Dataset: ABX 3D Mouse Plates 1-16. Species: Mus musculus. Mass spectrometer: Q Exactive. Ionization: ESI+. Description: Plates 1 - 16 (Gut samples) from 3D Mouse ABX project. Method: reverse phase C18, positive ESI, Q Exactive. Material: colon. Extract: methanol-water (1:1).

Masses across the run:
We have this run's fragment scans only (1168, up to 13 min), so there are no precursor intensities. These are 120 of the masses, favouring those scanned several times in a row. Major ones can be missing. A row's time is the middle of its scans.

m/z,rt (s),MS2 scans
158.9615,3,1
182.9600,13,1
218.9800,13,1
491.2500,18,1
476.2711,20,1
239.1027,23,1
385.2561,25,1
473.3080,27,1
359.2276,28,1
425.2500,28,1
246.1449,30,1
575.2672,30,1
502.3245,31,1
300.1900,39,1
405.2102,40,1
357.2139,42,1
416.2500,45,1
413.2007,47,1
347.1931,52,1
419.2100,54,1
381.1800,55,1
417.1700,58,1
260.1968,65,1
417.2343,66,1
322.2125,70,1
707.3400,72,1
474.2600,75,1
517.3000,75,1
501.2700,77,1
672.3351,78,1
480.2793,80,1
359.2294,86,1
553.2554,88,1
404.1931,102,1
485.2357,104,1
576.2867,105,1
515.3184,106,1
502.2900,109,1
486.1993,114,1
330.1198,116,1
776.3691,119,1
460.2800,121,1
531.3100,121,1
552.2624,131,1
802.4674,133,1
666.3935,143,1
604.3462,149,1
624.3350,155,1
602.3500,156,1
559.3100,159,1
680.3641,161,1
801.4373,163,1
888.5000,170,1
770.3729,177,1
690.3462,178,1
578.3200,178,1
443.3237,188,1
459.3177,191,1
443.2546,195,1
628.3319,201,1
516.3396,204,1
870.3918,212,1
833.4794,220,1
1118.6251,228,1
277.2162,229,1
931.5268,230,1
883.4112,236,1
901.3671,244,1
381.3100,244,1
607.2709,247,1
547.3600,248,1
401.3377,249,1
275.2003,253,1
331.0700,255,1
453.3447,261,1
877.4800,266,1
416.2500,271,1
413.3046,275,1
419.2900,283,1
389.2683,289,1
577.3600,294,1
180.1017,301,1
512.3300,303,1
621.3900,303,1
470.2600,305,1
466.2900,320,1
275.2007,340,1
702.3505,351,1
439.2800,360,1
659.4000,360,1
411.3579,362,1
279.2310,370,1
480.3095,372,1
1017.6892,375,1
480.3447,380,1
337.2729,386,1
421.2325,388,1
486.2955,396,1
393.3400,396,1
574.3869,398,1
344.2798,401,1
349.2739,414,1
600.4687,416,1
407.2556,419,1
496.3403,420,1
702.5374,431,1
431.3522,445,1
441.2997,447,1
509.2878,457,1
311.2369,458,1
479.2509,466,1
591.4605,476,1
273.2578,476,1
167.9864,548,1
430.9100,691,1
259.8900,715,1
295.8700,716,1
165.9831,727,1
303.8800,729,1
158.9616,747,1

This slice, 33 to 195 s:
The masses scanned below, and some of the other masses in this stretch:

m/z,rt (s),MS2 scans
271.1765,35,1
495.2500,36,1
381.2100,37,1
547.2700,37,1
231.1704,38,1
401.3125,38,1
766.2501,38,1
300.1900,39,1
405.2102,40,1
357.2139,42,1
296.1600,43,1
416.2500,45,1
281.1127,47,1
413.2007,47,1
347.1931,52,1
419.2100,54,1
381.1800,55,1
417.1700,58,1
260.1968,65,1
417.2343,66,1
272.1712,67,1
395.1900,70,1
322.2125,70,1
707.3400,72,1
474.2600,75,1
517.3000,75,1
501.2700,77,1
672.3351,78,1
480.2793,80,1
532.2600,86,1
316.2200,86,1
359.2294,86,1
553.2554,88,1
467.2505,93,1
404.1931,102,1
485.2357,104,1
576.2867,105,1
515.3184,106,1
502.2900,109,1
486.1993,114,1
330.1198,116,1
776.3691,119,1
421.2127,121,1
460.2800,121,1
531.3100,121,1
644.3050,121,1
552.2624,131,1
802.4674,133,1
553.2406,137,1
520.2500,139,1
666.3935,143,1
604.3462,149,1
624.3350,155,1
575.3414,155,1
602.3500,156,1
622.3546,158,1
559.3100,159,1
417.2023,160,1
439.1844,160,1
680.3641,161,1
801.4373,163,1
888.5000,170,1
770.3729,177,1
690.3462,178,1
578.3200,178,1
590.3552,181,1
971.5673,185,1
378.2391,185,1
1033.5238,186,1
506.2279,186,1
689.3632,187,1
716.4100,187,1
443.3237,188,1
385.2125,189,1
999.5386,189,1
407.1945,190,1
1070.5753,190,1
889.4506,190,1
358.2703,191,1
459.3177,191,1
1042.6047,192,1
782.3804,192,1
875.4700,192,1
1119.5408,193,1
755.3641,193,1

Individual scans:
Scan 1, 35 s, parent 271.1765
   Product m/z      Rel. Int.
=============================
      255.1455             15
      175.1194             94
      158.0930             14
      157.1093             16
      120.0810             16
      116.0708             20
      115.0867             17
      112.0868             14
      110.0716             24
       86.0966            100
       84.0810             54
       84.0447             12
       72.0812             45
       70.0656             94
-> Best ion formula, uncertain: C12H23N4O3+. Estimated probability 0.53.
Annotated peaks: 70.0656: C4H8N+; 72.0812: C4H10N+; 84.0447: C4H6NO+; 84.0810: C5H10N+; 86.0966: C5H12N+; 110.0716: C5H8N3+; 112.0868: C5H10N3+; 115.0867: C5H11N2O+; 116.0708: C5H10NO2+; 120.0810: C8H10N+; 157.1093: C6H13N4O+; 158.0930: C6H12N3O2+; 175.1194: C6H15N4O2+; 255.1455: C11H19N4O3+
Chance of each structure for C12H22N4O3 [M+H]+: CCCC=CC(=O)NC(CCCNC(=N)N)C(=O)O (in silico), p=11%; not listed, p=89%

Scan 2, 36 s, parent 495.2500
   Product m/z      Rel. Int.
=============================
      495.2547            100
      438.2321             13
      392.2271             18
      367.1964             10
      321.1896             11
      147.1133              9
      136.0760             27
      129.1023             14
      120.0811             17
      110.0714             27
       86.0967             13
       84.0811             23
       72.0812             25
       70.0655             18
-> Small ions: 147.1133 C6H15N2O2+, 136.0760 C8H10NO+, 129.1023 C6H13N2O+, 120.0811 C8H10N+, 110.0714 C5H8N3+, 86.0967 C5H12N+, 84.0811 C5H10N+, 72.0812 C4H10N+, 70.0655 C4H8N+. Often a marker: 136.0760 (tyrosine immonium), 120.0811 (phenylalanine immonium), 110.0714 (histidine immonium); isomers are possible.

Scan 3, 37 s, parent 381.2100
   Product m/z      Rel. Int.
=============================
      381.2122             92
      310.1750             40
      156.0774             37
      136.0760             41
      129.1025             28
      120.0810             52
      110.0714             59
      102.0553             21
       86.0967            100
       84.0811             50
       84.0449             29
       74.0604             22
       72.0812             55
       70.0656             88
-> Small ions: 136.0760 C8H10NO+, 129.1025 C6H13N2O+, 120.0810 C8H10N+, 110.0714 C5H8N3+, 102.0553 C4H8NO2+, 86.0967 C5H12N+, 84.0811 C5H10N+, 84.0449 C4H6NO+, 74.0604 C3H8NO+, 72.0812 C4H10N+, 70.0656 C4H8N+. Often a marker: 136.0760 (tyrosine immonium), 120.0810 (phenylalanine immonium), 110.0714 (histidine immonium); isomers are possible.

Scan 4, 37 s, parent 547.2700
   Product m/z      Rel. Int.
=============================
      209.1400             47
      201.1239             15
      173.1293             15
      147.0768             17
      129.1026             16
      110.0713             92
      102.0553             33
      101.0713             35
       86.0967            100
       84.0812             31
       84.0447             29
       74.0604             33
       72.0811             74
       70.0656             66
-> Likely formula C22H38N6O10 ([M+H]+, ion C22H39N6O10+). This scan alone may not settle the call. Estimated probability 0.85.
Annotated peaks: 70.0656: C4H8N+; 72.0811: C4H10N+; 74.0604: C3H8NO+; 84.0447: C4H6NO+; 84.0812: C5H10N+; 86.0967: C5H12N+; 101.0713: C4H9N2O+; 102.0553: C4H8NO2+; 110.0713: C5H8N3+; 129.1026: C6H13N2O+; 147.0768: C5H11N2O3+; 173.1293: C8H17N2O2+; 201.1239: C9H17N2O3+; 209.1400: C10H17N4O+

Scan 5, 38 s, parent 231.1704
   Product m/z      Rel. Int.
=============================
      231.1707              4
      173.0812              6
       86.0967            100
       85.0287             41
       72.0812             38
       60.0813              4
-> Likely formula C11H22N2O3 ([M+H]+, ion C11H23N2O3+). Estimated probability 0.93.
Annotated peaks: 60.0813: C3H10N+; 72.0812: C4H10N+; 85.0287: C4H5O2+; 86.0967: C5H12N+; 231.1707: C11H23N2O3+ precursor
Chance of each structure for C11H22N2O3 [M+H]+: H-Ile-Val-OH, CCC(C)C(N)C(=O)NC(C(=O)O)C(C)C, p=11%; Leucylvaline, CC(C)CC(N)C(=O)NC(C(=O)O)C(C)C, p=5%; not listed, p=84%

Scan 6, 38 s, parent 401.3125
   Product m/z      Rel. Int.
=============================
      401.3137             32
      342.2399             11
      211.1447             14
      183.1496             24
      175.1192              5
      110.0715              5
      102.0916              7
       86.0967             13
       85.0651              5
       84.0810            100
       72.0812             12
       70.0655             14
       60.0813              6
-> Best ion formula, uncertain: C20H41N4O4+. Estimated probability 0.74.
Annotated peaks: 60.0813: C3H10N+; 70.0655: C4H8N+; 72.0812: C4H10N+; 84.0810: C5H10N+; 85.0651: C5H9O+; 86.0967: C5H12N+; 102.0916: C5H12NO+; 110.0715: C5H8N3+; 175.1192: C6H15N4O2+; 183.1496: C10H19N2O+; 211.1447: C11H19N2O2+; 342.2399: C17H32N3O4+; 401.3137: C20H41N4O4+ precursor

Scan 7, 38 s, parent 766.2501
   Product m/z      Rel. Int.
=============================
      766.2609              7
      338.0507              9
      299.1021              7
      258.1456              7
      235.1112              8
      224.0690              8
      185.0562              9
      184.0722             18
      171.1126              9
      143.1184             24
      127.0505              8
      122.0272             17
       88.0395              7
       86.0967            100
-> Likely formula C27H43N9O13S2 ([M+H]+, ion C27H44N9O13S2+). Estimated probability 0.71.
Annotated peaks: 86.0967: C5H12N+; 88.0395: C3H6NO2+; 122.0272: C3H8NO2S+; 127.0505: C5H7N2O2+; 143.1184: C7H15N2O+; 171.1126: C8H15N2O2+; 185.0562: C7H9N2O4+

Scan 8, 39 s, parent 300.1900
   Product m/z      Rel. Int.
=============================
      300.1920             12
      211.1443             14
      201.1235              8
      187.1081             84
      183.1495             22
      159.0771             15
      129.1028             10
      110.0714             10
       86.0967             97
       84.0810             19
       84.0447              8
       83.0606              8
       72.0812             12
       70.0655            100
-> Likely formula C14H25N3O4 ([M+H]+, ion C14H26N3O4+). Estimated probability 0.96.
Annotated peaks: 70.0655: C4H8N+; 72.0812: C4H10N+; 83.0606: C4H7N2+; 84.0447: C4H6NO+; 84.0810: C5H10N+; 86.0967: C5H12N+; 110.0714: C5H8N3+; 129.1028: C6H13N2O+; 159.0771: C6H11N2O3+; 183.1495: C10H19N2O+; 187.1081: C8H15N2O3+; 201.1235: C9H17N2O3+; 211.1443: C11H19N2O2+; 300.1920: C14H26N3O4+ precursor
Chance of each structure for C14H25N3O4 [M+H]+: Ile-Pro-Ala, CCC(C)C(N)C(=O)N1CCCC1C(=O)NC(C)C(=O)O, p=16%; Leu-Pro-Ala, CC(C)CC(N)C(=O)N1CCCC1C(=O)NC(C)C(=O)O, p=11%; not listed, p=73%

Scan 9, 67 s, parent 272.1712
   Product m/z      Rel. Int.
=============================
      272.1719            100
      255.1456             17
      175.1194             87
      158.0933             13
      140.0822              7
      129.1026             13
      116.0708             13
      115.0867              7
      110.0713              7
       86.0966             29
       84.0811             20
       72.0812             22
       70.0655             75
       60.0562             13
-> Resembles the [M+H]+ spectrum of isoleucylarginine (CCC(C)C(N)C(=O)NC(CCCN=C(N)N)C(=O)O, m/z 288.2030); the precursor differs by -CH4. Ion C11H22N5O3+, neutral C11H21N5O3. The scaffold is a hypothesis.
Annotated peaks: 70.0655: C4H8N+; 72.0812: C4H10N+; 84.0811: C5H10N+; 86.0966: C5H12N+; 110.0713: C5H8N3+; 115.0867: C5H11N2O+; 116.0708: C5H10NO2+; 129.1026: C6H13N2O+; 140.0822: C6H10N3O+; 158.0933: C6H12N3O2+; 175.1194: C6H15N4O2+; 255.1456: C11H19N4O3+; 272.1719: C11H22N5O3+ precursor

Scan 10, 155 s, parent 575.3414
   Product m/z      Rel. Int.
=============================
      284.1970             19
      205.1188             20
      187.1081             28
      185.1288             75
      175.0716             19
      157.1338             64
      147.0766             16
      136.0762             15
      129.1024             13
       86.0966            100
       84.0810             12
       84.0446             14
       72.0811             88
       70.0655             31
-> Likely formula C25H46N6O9 ([M+H]+, ion C25H47N6O9+). Estimated probability 0.95. Class: Polypeptides.
Annotated peaks: 70.0655: C4H8N+; 72.0811: C4H10N+; 84.0446: C4H6NO+; 84.0810: C5H10N+; 86.0966: C5H12N+; 129.1024: C6H13N2O+; 136.0762: C8H10NO+; 147.0766: C5H11N2O3+; 157.1338: C8H17N2O+; 175.0716: C6H11N2O4+; 185.1288: C9H17N2O2+; 187.1081: C8H15N2O3+; 205.1188: C8H17N2O4+; 284.1970: C14H26N3O3+
Chance of each structure for C25H46N6O9 [M+H]+: CC(C)CC(NC(=O)C(C)N)C(=O)NC(C(=O)NC(CO)C(=O)NC(CO)C(=O)NC(C(=O)O)C(C)C)C(C)C (in silico), p=15%; not listed, p=85%

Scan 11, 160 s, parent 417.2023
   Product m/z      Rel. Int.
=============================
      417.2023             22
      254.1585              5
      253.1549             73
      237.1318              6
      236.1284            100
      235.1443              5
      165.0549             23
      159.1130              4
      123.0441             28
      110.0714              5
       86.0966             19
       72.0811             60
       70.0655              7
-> Likely formula C22H28N2O6 ([M+H]+, ion C22H29N2O6+). Estimated probability 0.98. Class: Phenols.
Annotated peaks: 70.0655: C4H8N+; 72.0811: C4H10N+; 86.0966: C5H12N+; 123.0441: C7H7O2+; 159.1130: C7H15N2O2+; 165.0549: C9H9O3+; 235.1443: C13H19N2O2+; 236.1284: C13H18NO3+; 253.1549: C13H21N2O3+; 417.2023: C22H29N2O6+ precursor
Chance of each structure for C22H28N2O6 [M+H]+: O=C(CCc1ccc(O)c(O)c1)NCCCCNC(=O)CCc1ccc(O)c(O)c1 (in silico), p=20%; O=C(CCc1ccc(O)cc1O)NCCCCNC(=O)CCc1ccc(O)cc1O, p=4%; not listed, p=76%

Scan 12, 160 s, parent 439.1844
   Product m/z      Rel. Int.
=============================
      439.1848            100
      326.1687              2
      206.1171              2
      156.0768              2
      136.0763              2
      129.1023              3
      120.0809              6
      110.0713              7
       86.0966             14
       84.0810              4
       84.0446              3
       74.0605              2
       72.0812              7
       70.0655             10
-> Elutes with scan 11, and together they fit one molecule, C22H28N2O6, as [M+H]+ there and [M+Na]+ here. The ion is then C22H28N2NaO6+.
Annotated peaks: 70.0655: C4H8N+; 72.0812: C4H10N+; 74.0605: C3H8NO+; 84.0446: C4H6NO+; 84.0810: C5H10N+; 86.0966: C5H12N+; 120.0809: C8H10N+; 129.1023: C6H13N2O+; 136.0763: C8H10NO+; 206.1171: C12H16NO2+; 439.1848: C22H28N2NaO6+ precursor

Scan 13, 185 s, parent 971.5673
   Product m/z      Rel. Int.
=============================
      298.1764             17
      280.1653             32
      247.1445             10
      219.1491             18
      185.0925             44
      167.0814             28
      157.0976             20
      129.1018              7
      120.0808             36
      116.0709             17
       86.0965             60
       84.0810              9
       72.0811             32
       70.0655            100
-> Best ion formula, uncertain: C46H75N12O11+. Estimated probability 0.64.
Annotated peaks: 70.0655: C4H8N+; 72.0811: C4H10N+; 84.0810: C5H10N+; 86.0965: C5H12N+; 116.0709: C5H10NO2+; 120.0808: C8H10N+; 129.1018: C6H13N2O+; 157.0976: C7H13N2O2+; 167.0814: C8H11N2O2+; 185.0925: C8H13N2O3+; 219.1491: C13H19N2O+; 247.1445: C14H19N2O2+; 280.1653: C14H22N3O3+

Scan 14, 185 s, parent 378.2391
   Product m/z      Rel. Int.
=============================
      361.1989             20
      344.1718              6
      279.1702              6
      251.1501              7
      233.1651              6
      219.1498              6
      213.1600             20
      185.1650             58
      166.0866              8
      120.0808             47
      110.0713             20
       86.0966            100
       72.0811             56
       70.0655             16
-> Likely formula C20H31N3O4 ([M+H]+, ion C20H32N3O4+). Estimated probability 0.98. Class: Polypeptides.
Annotated peaks: 70.0655: C4H8N+; 72.0811: C4H10N+; 86.0966: C5H12N+; 110.0713: C5H8N3+; 120.0808: C8H10N+; 166.0866: C9H12NO2+; 185.1650: C10H21N2O+; 213.1600: C11H21N2O2+; 219.1498: C13H19N2O+; 233.1651: C14H21N2O+; 279.1702: C15H23N2O3+
Chance of each structure for C20H31N3O4 [M+H]+: Val-Leu-Phe, CC(C)CC(NC(=O)C(N)C(C)C)C(=O)NC(Cc1ccccc1)C(=O)O, p=19%; Val-Ile-Phe, CCC(C)C(NC(=O)C(N)C(C)C)C(=O)NC(Cc1ccccc1)C(=O)O, p=8%; not listed, p=73%

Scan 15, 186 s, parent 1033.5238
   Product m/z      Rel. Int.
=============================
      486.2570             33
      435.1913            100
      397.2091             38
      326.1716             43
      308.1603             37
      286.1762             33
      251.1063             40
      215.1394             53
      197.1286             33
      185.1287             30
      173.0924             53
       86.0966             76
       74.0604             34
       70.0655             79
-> Small ions: 173.0924 C7H13N2O3+, 86.0966 C5H12N+, 74.0604 C3H8NO+, 70.0655 C4H8N+. Often a marker: 86.0966 (leucine or isoleucine immonium), 70.0655 (proline immonium); isomers are possible.

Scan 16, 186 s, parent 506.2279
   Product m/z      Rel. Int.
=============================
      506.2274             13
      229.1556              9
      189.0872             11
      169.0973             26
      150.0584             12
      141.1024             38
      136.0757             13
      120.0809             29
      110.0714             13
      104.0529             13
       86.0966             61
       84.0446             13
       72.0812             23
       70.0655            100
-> Best ion formula, uncertain: C20H36N5O8S+. Estimated probability 0.53.
Annotated peaks: 70.0655: C4H8N+; 72.0812: C4H10N+; 84.0446: C4H6NO+; 86.0966: C5H12N+; 104.0529: C4H10NS+; 110.0714: C5H8N3+; 120.0809: C8H10N+; 136.0757: C8H10NO+; 141.1024: C7H13N2O+; 150.0584: C5H12NO2S+; 169.0973: C8H13N2O2+; 189.0872: C7H13N2O4+; 229.1556: C11H21N2O3+; 506.2274: C20H36N5O8S+ precursor
Chance of each structure for C20H35N5O8S [M+H]+: CSCCC(NC(=O)C(NC(=O)C(CO)NC(=O)C1CCCN1C(=O)C(C)N)C(C)O)C(=O)O (in silico), p=10%; not listed, p=90%

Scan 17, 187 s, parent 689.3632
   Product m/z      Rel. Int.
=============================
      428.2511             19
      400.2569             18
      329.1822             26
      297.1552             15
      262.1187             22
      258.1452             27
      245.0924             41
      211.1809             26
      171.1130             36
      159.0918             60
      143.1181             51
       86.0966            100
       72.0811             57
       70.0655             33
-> Best ion formula, uncertain: C32H49N8O9+. Estimated probability 0.59.
Annotated peaks: 70.0655: C4H8N+; 72.0811: C4H10N+; 86.0966: C5H12N+; 143.1181: C7H15N2O+; 159.0918: C10H11N2+; 171.1130: C8H15N2O2+; 211.1809: C12H23N2O+; 245.0924: C13H13N2O3+; 258.1452: C11H20N3O4+; 262.1187: C13H16N3O3+; 400.2569: C18H34N5O5+; 428.2511: C19H34N5O6+

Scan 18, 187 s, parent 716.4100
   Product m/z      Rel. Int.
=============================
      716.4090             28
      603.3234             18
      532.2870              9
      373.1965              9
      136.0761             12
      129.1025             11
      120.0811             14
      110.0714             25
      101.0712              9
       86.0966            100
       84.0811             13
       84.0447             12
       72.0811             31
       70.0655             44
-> Likely formula C32H55N9O8 ([M+Na]+, ion C32H55N9NaO8+). Another ion of the same compound would help confirm this. Estimated probability 0.80.
Annotated peaks: 70.0655: C4H8N+; 72.0811: C4H10N+; 84.0447: C4H6NO+; 84.0811: C5H10N+; 86.0966: C5H12N+; 101.0712: C4H9N2O+; 110.0714: C5H8N3+; 120.0811: C8H10N+; 129.1025: C6H13N2O+; 136.0761: C8H10NO+; 716.4090: C32H55N9NaO8+ precursor

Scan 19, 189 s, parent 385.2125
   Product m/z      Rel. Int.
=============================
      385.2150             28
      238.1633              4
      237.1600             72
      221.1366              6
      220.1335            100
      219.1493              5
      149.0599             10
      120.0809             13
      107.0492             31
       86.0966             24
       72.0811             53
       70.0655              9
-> The ion is C22H29N2O4+. Estimated probability 0.98.
Annotated peaks: 70.0655: C4H8N+; 72.0811: C4H10N+; 86.0966: C5H12N+; 107.0492: C7H7O+; 120.0809: C8H10N+; 149.0599: C9H9O2+; 219.1493: C13H19N2O+; 220.1335: C13H18NO2+; 237.1600: C13H21N2O2+; 385.2150: C22H29N2O4+ precursor

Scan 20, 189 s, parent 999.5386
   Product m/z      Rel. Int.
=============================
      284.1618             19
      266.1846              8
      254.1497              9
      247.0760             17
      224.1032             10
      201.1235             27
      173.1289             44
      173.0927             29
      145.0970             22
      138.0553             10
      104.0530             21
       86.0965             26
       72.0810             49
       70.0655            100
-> Best ion formula, uncertain: C54H75N6O12+. Another ion of the same compound would help confirm this. Estimated probability 0.51.
Annotated peaks: 70.0655: C4H8N+; 72.0810: C4H10N+; 86.0965: C5H12N+; 138.0553: C7H8NO2+; 145.0970: C6H13N2O2+; 173.0927: C7H13N2O3+; 173.1289: C8H17N2O2+; 201.1235: C9H17N2O3+; 224.1032: C10H14N3O3+; 247.0760: C17H11O2+; 254.1497: C12H20N3O3+; 284.1618: C13H22N3O4+

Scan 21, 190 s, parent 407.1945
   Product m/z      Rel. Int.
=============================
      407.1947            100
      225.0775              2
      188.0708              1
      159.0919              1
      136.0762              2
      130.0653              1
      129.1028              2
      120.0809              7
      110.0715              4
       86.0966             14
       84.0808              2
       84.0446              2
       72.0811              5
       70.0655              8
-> Likely formula C22H28N2O4 ([M+Na]+, ion C22H28N2NaO4+). Another ion of the same compound would help confirm this. Estimated probability 0.91.
Annotated peaks: 70.0655: C4H8N+; 72.0811: C4H10N+; 84.0446: C4H6NO+; 84.0808: C5H10N+; 86.0966: C5H12N+; 120.0809: C8H10N+; 129.1028: C6H13N2O+; 130.0653: C9H8N+; 136.0762: C8H10NO+; 159.0919: C10H11N2+; 188.0708: C11H10NO2+; 225.0775: C12H12NNaO2+•; 407.1947: C22H28N2NaO4+ precursor

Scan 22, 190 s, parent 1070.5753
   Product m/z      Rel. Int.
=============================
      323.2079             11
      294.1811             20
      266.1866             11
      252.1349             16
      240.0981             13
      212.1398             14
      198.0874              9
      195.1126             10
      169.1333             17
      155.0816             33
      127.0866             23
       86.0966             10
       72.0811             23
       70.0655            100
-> Small ions: 155.0816 C7H11N2O2+, 86.0966 C5H12N+, 72.0811 C4H10N+, 70.0655 C4H8N+. Often a marker: 70.0655 (proline immonium); isomers are possible.

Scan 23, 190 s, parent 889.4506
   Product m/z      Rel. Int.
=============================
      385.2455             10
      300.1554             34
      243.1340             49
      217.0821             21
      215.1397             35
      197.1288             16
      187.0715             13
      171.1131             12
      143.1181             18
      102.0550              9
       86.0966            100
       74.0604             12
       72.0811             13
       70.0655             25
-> Best ion formula, uncertain: C38H65N8O16+. Estimated probability 0.71.
Annotated peaks: 70.0655: C4H8N+; 72.0811: C4H10N+; 74.0604: C3H8NO+; 86.0966: C5H12N+; 102.0550: C4H8NO2+; 143.1181: C7H15N2O+; 171.1131: C8H15N2O2+; 187.0715: C7H11N2O4+; 197.1288: C10H17N2O2+; 215.1397: C10H19N2O3+; 217.0821: C8H13N2O5+; 243.1340: C11H19N2O4+; 300.1554: C13H22N3O5+

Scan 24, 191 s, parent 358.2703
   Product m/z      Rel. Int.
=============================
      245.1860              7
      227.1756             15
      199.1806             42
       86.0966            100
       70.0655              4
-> Likely formula C18H35N3O4 ([M+H]+, ion C18H36N3O4+). Estimated probability 0.99.
Annotated peaks: 70.0655: C4H8N+; 86.0966: C5H12N+; 199.1806: C11H23N2O+; 227.1756: C12H23N2O2+; 245.1860: C12H25N2O3+
Chance of each structure for C18H35N3O4 [M+H]+: Leu-leu-leu, CC(C)CC(N)C(=O)NC(CC(C)C)C(=O)NC(CC(C)C)C(=O)O, p=15%; Ile-Ile-Ile, CCC(C)C(N)C(=O)NC(C(=O)NC(C(=O)O)C(C)CC)C(C)CC, p=4%; not listed, p=81%

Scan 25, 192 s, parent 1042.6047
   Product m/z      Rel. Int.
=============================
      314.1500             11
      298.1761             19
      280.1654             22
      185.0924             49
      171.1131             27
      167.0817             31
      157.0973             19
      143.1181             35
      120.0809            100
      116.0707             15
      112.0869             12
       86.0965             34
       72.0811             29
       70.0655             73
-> Best ion formula, uncertain: C49H80N13O12+. This scan alone may not settle the call. Estimated probability 0.89.
Annotated peaks: 70.0655: C4H8N+; 72.0811: C4H10N+; 86.0965: C5H12N+; 112.0869: C5H10N3+; 116.0707: C5H10NO2+; 120.0809: C8H10N+; 143.1181: C7H15N2O+; 157.0973: C7H13N2O2+; 167.0817: C8H11N2O2+; 171.1131: C8H15N2O2+; 185.0924: C8H13N2O3+; 280.1654: C14H22N3O3+; 298.1761: C14H24N3O4+; 314.1500: C17H20N3O3+

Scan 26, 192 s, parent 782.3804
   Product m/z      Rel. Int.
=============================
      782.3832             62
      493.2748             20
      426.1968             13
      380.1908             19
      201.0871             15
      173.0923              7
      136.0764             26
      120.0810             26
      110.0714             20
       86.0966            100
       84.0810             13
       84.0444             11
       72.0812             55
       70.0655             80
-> Best ion formula, uncertain: C35H53N9NaO10+. Another ion of the same compound would help confirm this. Estimated probability 0.73.
Annotated peaks: 70.0655: C4H8N+; 72.0812: C4H10N+; 84.0444: C4H6NO+; 84.0810: C5H10N+; 86.0966: C5H12N+; 110.0714: C5H8N3+; 120.0810: C8H10N+; 136.0764: C8H10NO+; 173.0923: C7H13N2O3+; 782.3832: C35H53N9NaO10+ precursor

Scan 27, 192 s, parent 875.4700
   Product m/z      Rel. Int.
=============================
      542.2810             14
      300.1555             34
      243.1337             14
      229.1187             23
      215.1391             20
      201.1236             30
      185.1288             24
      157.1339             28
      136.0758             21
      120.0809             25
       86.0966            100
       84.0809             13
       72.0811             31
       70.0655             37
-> Best ion formula, uncertain: C50H63N6O8+. Another ion of the same compound would help confirm this. Estimated probability 0.61.
Annotated peaks: 70.0655: C4H8N+; 72.0811: C4H10N+; 84.0809: C5H10N+; 86.0966: C5H12N+; 120.0809: C8H10N+; 136.0758: C8H10NO+; 157.1339: C8H17N2O+; 185.1288: C9H17N2O2+; 201.1236: C9H17N2O3+; 215.1391: C10H19N2O3+; 229.1187: C10H17N2O4+; 243.1337: C11H19N2O4+; 300.1555: C13H22N3O5+; 542.2810: C36H36N3O2+

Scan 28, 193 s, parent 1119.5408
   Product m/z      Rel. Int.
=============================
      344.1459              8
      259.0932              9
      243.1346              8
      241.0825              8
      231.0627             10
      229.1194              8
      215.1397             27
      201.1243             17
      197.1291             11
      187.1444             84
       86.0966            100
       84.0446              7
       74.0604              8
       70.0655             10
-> Small ions: 86.0966 C5H12N+, 84.0446 C4H6NO+, 74.0604 C3H8NO+, 70.0655 C4H8N+. Often a marker: 86.0966 (leucine or isoleucine immonium); isomers are possible.

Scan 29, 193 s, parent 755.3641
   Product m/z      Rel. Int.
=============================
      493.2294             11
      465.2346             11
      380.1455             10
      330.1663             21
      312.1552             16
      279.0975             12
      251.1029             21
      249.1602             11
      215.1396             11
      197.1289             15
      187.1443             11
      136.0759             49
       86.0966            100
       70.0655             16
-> Likely formula C34H54N6O11S ([M+H]+, ion C34H55N6O11S+). Estimated probability 0.85.
Annotated peaks: 70.0655: C4H8N+; 86.0966: C5H12N+; 136.0759: C8H10NO+; 187.1443: C9H19N2O2+; 197.1289: C10H17N2O2+; 215.1396: C10H19N2O3+; 249.1602: C14H21N2O2+; 251.1029: C12H15N2O4+; 279.0975: C13H15N2O5+; 312.1552: C14H22N3O5+; 330.1663: C14H24N3O6+

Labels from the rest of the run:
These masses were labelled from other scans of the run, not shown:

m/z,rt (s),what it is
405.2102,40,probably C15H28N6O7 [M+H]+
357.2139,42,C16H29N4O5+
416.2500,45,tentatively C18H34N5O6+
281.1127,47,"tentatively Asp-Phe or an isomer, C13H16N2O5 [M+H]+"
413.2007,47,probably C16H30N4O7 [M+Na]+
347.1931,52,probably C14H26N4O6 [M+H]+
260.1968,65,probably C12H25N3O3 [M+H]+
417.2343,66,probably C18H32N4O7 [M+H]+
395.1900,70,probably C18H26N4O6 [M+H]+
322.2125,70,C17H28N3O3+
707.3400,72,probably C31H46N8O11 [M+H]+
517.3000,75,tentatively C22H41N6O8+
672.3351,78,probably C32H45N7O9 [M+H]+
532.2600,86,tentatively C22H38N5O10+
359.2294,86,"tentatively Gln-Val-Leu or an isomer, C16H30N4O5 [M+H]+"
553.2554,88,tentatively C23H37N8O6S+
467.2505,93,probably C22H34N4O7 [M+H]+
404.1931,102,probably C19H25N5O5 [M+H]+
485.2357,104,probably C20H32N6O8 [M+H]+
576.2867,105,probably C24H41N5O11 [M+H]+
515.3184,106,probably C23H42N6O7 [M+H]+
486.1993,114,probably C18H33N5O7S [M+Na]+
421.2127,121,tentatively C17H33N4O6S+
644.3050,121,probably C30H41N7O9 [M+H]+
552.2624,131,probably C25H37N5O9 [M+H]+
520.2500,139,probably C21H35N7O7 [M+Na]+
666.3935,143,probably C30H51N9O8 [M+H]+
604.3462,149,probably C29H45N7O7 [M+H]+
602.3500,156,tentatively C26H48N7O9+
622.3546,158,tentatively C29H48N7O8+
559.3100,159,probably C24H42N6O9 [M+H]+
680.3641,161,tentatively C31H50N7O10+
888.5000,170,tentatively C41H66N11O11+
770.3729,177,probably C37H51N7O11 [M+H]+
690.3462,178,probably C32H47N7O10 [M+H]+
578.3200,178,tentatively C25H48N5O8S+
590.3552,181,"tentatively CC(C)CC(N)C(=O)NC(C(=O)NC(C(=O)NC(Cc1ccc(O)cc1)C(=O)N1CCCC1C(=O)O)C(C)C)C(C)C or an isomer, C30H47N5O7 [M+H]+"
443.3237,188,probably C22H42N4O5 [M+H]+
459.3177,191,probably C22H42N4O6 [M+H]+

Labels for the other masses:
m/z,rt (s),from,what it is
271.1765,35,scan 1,tentatively C12H23N4O3+
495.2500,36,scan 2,unknown
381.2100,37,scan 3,unknown
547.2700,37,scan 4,probably C22H38N6O10 [M+H]+
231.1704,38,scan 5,probably C11H22N2O3 [M+H]+
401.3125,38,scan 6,tentatively C20H41N4O4+
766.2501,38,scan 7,probably C27H43N9O13S2 [M+H]+
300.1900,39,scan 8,probably C14H25N3O4 [M+H]+
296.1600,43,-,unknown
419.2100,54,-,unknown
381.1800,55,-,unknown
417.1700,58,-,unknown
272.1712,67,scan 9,probably C11H21N5O3 [M+H]+
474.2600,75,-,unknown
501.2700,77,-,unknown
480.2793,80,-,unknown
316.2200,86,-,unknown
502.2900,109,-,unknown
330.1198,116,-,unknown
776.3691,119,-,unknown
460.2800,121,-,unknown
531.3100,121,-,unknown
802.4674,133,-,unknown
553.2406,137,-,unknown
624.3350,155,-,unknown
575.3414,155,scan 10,probably C25H46N6O9 [M+H]+
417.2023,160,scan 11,probably C22H28N2O6 [M+H]+
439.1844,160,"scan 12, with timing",probably [M+Na]+ of the molecule that gives 417.2023 (C22H28N2O6)
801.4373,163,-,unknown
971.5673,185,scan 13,tentatively C46H75N12O11+
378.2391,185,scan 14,probably C20H31N3O4 [M+H]+
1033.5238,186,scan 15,unknown
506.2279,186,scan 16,tentatively C20H36N5O8S+
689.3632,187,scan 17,tentatively C32H49N8O9+
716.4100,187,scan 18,probably C32H55N9O8 [M+Na]+
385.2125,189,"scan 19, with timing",probably [M+H]+ of the molecule that gives 407.1945 (C22H28N2O4)
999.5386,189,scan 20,tentatively C54H75N6O12+
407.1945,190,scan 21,probably C22H28N2O4 [M+Na]+
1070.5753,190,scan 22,unknown
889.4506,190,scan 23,tentatively C38H65N8O16+
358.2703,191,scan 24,probably C18H35N3O4 [M+H]+
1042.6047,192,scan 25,tentatively C49H80N13O12+
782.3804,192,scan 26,tentatively C35H53N9NaO10+
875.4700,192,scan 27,tentatively C50H63N6O8+
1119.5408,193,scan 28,unknown
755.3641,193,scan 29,probably C34H54N6O11S [M+H]+

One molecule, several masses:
- At 160 s, 2 masses probably come from one molecule, C22H28N2O6: 417.2023 [M+H]+ and 439.1844 [M+Na]+.
- At 190 s, 2 masses probably come from one molecule, C22H28N2O4: 407.1945 [M+Na]+ and 385.2125 [M+H]+.